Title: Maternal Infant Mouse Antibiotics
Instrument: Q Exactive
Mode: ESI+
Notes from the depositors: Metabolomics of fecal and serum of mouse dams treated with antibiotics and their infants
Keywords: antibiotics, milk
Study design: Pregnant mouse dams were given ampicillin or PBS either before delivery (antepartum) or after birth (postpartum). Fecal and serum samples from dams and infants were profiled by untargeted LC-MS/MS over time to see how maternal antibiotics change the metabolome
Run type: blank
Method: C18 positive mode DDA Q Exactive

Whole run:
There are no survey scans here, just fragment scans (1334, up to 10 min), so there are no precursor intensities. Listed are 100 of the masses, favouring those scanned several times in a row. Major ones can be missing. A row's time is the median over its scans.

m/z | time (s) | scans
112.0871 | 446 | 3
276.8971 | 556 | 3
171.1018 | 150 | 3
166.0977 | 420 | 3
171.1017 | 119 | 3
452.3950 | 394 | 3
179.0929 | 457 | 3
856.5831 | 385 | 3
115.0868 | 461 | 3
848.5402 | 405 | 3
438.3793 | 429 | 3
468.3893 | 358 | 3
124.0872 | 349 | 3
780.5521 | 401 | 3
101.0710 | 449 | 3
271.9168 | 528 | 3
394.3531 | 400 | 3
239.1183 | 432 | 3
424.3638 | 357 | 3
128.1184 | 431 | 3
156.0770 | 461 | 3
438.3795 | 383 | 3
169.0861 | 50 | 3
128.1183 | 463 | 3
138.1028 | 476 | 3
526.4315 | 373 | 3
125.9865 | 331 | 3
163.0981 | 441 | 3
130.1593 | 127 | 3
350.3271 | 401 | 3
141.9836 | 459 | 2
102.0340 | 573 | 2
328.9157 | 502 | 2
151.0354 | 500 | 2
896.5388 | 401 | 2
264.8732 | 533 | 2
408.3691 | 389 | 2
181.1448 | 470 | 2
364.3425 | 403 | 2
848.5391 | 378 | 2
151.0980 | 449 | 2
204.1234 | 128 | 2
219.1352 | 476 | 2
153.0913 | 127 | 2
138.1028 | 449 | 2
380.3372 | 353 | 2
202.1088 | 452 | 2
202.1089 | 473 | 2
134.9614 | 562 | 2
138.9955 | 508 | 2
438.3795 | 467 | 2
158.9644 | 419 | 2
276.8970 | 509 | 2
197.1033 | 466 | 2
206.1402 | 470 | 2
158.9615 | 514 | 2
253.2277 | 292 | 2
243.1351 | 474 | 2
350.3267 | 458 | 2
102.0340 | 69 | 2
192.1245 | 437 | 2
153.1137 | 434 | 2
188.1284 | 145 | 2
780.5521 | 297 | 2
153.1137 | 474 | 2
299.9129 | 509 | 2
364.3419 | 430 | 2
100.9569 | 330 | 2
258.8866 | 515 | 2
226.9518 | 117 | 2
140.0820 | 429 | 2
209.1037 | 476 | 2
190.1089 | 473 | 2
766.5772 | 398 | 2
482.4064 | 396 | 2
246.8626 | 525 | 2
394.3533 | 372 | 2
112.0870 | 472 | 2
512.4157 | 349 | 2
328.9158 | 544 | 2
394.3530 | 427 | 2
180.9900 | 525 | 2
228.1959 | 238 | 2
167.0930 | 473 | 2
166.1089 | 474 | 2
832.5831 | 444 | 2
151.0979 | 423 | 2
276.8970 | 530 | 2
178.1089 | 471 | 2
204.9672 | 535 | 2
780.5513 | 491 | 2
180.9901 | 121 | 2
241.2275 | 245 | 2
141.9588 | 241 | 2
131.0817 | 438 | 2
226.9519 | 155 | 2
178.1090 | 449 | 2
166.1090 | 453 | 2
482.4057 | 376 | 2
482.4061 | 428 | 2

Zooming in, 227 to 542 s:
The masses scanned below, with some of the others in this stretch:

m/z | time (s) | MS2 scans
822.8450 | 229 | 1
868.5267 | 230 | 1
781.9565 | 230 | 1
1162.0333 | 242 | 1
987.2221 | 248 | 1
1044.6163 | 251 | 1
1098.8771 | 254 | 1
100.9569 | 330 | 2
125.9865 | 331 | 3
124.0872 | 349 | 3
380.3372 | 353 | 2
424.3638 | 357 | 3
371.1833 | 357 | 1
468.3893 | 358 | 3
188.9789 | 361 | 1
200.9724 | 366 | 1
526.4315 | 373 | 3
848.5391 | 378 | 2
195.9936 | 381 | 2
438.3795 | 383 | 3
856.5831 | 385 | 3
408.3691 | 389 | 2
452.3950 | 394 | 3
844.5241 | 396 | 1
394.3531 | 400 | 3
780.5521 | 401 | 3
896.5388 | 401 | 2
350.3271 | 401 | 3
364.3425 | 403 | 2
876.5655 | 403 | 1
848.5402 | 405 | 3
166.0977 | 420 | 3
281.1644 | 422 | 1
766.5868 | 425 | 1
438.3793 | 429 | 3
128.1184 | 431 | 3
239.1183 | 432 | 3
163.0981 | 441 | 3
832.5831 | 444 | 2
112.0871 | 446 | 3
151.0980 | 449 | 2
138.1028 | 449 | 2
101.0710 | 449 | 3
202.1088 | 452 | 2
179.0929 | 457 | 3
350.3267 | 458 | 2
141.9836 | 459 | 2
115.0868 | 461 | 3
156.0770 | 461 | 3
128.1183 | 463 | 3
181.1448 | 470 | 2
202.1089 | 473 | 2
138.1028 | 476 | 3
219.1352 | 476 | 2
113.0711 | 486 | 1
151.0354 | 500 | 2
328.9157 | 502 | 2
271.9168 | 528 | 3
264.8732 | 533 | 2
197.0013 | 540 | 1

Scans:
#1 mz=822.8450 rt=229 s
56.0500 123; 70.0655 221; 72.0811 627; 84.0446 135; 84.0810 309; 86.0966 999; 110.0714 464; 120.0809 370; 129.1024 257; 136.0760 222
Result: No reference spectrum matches. Formula: undetermined. Low-mass fragments fit 120.0809 C8H10N+, 86.0966 C5H12N+, 84.0810 C5H10N+, 84.0446 C4H6NO+, 72.0811 C4H10N+, 70.0655 C4H8N+, 56.0500 C3H6N+. Possible markers: 120.0809 (phenylalanine immonium), 86.0966 (leucine or isoleucine immonium), 84.0810 (lysine or pipecolate immonium).

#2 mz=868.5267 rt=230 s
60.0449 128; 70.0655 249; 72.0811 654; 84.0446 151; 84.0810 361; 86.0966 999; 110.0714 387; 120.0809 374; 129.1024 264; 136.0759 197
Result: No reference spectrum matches. Formula: undetermined. Low-mass fragments fit 120.0809 C8H10N+, 86.0966 C5H12N+, 84.0810 C5H10N+, 84.0446 C4H6NO+, 72.0811 C4H10N+, 70.0655 C4H8N+, 60.0449 C2H6NO+. Possible markers: 120.0809 (phenylalanine immonium), 86.0966 (leucine or isoleucine immonium), 84.0810 (lysine or pipecolate immonium).

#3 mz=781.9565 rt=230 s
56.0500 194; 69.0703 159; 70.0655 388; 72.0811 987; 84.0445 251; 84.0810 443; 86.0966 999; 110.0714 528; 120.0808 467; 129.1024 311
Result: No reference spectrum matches. Formula: undetermined. Low-mass fragments fit 120.0808 C8H10N+, 86.0966 C5H12N+, 84.0810 C5H10N+, 84.0445 C4H6NO+, 72.0811 C4H10N+, 70.0655 C4H8N+, 69.0703 C5H9+, 56.0500 C3H6N+. Possible markers: 120.0808 (phenylalanine immonium), 84.0810 (lysine or pipecolate immonium), 84.0445 (glutamate or glutamine fragment).

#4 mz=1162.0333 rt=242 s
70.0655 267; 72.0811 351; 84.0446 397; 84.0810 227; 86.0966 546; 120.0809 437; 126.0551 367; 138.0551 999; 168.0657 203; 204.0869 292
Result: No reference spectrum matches. Formula: undetermined. Low-mass fragments fit 120.0809 C8H10N+, 86.0966 C5H12N+, 84.0810 C5H10N+, 84.0446 C4H6NO+, 72.0811 C4H10N+, 70.0655 C4H8N+. Possible markers: 120.0809 (phenylalanine immonium), 86.0966 (leucine or isoleucine immonium), 84.0810 (lysine or pipecolate immonium).

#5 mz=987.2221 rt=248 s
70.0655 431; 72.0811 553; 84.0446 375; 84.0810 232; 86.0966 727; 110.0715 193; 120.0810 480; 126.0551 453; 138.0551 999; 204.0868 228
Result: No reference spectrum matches. Formula: undetermined. Low-mass fragments fit 120.0810 C8H10N+, 86.0966 C5H12N+, 84.0810 C5H10N+, 84.0446 C4H6NO+, 72.0811 C4H10N+, 70.0655 C4H8N+. Possible markers: 120.0810 (phenylalanine immonium), 86.0966 (leucine or isoleucine immonium), 84.0810 (lysine or pipecolate immonium).

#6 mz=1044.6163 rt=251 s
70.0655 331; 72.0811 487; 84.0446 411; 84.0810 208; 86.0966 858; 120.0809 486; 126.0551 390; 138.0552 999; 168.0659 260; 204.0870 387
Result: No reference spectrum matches. Formula: undetermined. Low-mass fragments fit 120.0809 C8H10N+, 86.0966 C5H12N+, 84.0810 C5H10N+, 84.0446 C4H6NO+, 72.0811 C4H10N+, 70.0655 C4H8N+. Possible markers: 120.0809 (phenylalanine immonium), 86.0966 (leucine or isoleucine immonium), 84.0810 (lysine or pipecolate immonium).

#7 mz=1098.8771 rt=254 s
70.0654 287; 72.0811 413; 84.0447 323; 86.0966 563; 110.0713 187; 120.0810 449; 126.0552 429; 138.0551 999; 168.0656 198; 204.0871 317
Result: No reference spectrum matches. Formula: undetermined. Low-mass fragments fit 120.0810 C8H10N+, 86.0966 C5H12N+, 84.0447 C4H6NO+, 72.0811 C4H10N+, 70.0654 C4H8N+. Possible markers: 120.0810 (phenylalanine immonium), 86.0966 (leucine or isoleucine immonium), 84.0447 (glutamate or glutamine fragment).

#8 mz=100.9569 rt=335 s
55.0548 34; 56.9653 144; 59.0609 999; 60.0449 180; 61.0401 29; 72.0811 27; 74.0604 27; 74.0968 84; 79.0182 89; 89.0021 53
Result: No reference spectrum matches. Formula: undetermined.

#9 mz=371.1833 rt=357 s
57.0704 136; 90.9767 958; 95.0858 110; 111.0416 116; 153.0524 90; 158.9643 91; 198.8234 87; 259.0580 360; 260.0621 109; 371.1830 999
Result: Best ion formula, uncertain: C20H28NaO5+.

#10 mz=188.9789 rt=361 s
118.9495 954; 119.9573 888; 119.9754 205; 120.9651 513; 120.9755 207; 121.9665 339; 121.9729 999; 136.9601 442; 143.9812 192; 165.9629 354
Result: Reads as inorganic or metal-containing ion.

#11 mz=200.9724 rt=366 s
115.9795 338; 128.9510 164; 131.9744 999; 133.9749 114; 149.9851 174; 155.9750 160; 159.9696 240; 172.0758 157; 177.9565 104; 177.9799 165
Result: Reads as inorganic or metal-containing ion.

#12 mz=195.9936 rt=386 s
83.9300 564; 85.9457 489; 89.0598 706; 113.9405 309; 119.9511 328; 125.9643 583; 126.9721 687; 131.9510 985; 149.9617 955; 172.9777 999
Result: Reads as inorganic or metal-containing ion.

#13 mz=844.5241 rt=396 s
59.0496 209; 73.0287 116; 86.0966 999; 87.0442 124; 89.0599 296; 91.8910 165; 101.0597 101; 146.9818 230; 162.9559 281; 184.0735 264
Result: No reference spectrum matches. Formula: undetermined. Low-mass fragments fit 89.0599 C4H9O2+, 87.0442 C4H7O2+, 86.0966 C5H12N+, 73.0287 C3H5O2+, 59.0496 C3H7O+. Possible markers: 89.0599 (polyethylene glycol unit).

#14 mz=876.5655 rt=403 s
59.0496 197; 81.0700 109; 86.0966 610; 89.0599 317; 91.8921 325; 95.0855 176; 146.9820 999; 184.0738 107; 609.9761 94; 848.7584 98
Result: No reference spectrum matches. Formula: undetermined. Low-mass fragments fit 95.0855 C7H11+, 89.0599 C4H9O2+, 86.0966 C5H12N+, 81.0700 C6H9+, 59.0496 C3H7O+. Possible markers: 89.0599 (polyethylene glycol unit).

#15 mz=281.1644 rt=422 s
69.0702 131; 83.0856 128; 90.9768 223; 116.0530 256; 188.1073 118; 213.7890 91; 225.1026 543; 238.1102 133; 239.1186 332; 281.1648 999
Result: Best ion formula, uncertain: C18H21N2O+.
Peaks:
69.0702: C5H9+
83.0856: C6H11+
188.1073: C12H14NO+ loss of C6H7N
225.1026: C14H13N2O+ loss of C4H8
238.1102: C15H14N2O+•
239.1186: C15H15N2O+ loss of C3H6
281.1648: C18H21N2O+ (precursor)

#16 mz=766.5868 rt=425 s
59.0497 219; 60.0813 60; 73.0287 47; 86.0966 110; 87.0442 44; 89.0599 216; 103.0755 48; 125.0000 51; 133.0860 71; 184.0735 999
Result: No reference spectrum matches. Formula: undetermined. Low-mass fragments fit 89.0599 C4H9O2+, 86.0966 C5H12N+, 60.0813 C3H10N+, 59.0497 C3H7O+. Possible markers: 89.0599 (polyethylene glycol unit).

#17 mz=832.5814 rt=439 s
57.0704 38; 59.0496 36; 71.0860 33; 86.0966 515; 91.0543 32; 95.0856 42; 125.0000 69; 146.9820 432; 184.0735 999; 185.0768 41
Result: Best ion formula, uncertain: C46H84NNaO8P+.
Peaks:
86.0966: C5H12N+
95.0856: C7H11+
146.9820: C2H5NaO4P+

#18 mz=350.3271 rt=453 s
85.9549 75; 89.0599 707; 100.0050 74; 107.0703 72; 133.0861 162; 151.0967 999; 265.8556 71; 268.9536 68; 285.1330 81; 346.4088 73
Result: [M+NH4]+ of C19H40O4; probably 2-[2-(2-tridecoxyethoxy)ethoxy]ethanol, CCCCCCCCCCCCCOCCOCCOCCO or a near isomer.
Peaks:
107.0703: C4H11O3+
151.0967: C6H15O4+

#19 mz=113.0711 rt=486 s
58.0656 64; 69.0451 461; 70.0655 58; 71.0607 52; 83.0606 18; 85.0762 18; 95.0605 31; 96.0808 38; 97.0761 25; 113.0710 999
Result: Likely formula C5H8N2O ([M+H]+, ion C5H9N2O+).
Peaks:
58.0656: C3H8N+ loss of C2HNO
69.0451: C3H5N2+ loss of C2H4O
70.0655: C4H8N+ loss of HNCO
71.0607: C3H7N2+ loss of C2H2O
95.0605: C5H7N2+ loss of H2O
113.0710: C5H9N2O+ (precursor)
Candidates for C5H8N2O [M+H]+, with the chance of each:
OCCn1ccnc1, p=18%
something else, p=82%

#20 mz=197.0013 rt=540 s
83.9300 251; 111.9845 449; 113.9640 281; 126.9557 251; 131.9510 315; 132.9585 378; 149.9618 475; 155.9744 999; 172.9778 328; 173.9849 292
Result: Reads as inorganic or metal-containing ion. A better scan would help confirm this.

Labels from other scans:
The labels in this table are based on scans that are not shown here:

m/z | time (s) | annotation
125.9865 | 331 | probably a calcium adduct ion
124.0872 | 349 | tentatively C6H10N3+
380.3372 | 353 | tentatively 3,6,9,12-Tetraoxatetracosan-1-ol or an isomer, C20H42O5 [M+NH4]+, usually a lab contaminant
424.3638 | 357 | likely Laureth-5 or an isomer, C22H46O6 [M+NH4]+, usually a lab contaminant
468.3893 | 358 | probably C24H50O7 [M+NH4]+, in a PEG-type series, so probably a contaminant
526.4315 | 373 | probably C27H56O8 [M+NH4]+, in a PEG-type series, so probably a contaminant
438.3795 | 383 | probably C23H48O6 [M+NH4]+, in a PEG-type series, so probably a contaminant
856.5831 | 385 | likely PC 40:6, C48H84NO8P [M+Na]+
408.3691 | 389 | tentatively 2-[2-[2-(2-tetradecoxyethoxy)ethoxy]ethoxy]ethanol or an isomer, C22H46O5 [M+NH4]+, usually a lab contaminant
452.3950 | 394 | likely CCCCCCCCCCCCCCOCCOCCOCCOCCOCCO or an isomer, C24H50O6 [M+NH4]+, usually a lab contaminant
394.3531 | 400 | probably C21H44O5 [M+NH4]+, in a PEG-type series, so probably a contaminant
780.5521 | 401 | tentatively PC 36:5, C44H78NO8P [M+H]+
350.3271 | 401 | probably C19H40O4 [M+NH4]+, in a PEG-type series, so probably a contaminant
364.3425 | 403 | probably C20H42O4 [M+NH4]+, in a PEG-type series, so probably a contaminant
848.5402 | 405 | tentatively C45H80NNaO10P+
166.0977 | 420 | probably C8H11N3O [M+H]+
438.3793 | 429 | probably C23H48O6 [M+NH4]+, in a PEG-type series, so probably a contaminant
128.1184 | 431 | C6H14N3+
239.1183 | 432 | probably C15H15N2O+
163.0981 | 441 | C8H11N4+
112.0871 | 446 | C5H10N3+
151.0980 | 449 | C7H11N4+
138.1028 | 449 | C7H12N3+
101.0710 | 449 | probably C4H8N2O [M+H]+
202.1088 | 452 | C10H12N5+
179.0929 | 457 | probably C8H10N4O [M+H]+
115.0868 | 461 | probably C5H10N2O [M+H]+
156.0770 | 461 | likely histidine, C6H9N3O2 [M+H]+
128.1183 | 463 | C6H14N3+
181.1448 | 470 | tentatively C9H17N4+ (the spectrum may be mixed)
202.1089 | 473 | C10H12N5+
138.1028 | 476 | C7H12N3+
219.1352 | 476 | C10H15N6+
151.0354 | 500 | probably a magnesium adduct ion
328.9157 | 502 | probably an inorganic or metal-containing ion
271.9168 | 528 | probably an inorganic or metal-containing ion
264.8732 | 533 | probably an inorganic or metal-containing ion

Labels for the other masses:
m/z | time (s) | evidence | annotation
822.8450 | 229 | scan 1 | unassigned
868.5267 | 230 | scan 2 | unassigned
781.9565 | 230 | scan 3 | unassigned
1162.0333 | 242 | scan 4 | unassigned
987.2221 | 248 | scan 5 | unassigned
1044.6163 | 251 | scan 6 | unassigned
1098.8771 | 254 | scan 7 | unassigned
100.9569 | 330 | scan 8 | unassigned
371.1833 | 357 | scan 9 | tentatively C20H28NaO5+
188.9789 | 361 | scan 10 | probably an inorganic or metal-containing ion
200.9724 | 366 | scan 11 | probably an inorganic or metal-containing ion
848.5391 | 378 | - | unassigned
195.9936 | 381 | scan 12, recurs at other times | probably an inorganic or metal-containing ion (perhaps background, or a peak's tail)
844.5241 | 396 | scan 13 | unassigned
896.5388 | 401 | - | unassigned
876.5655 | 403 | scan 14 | unassigned
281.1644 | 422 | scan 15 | tentatively C18H21N2O+
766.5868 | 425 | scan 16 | unassigned
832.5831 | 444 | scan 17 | tentatively C46H84NNaO8P+
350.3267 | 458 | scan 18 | likely 2-[2-(2-tridecoxyethoxy)ethoxy]ethanol or an isomer, C19H40O4 [M+NH4]+, usually a lab contaminant
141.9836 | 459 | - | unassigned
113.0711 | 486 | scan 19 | probably C5H8N2O [M+H]+
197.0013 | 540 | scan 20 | probably an inorganic or metal-containing ion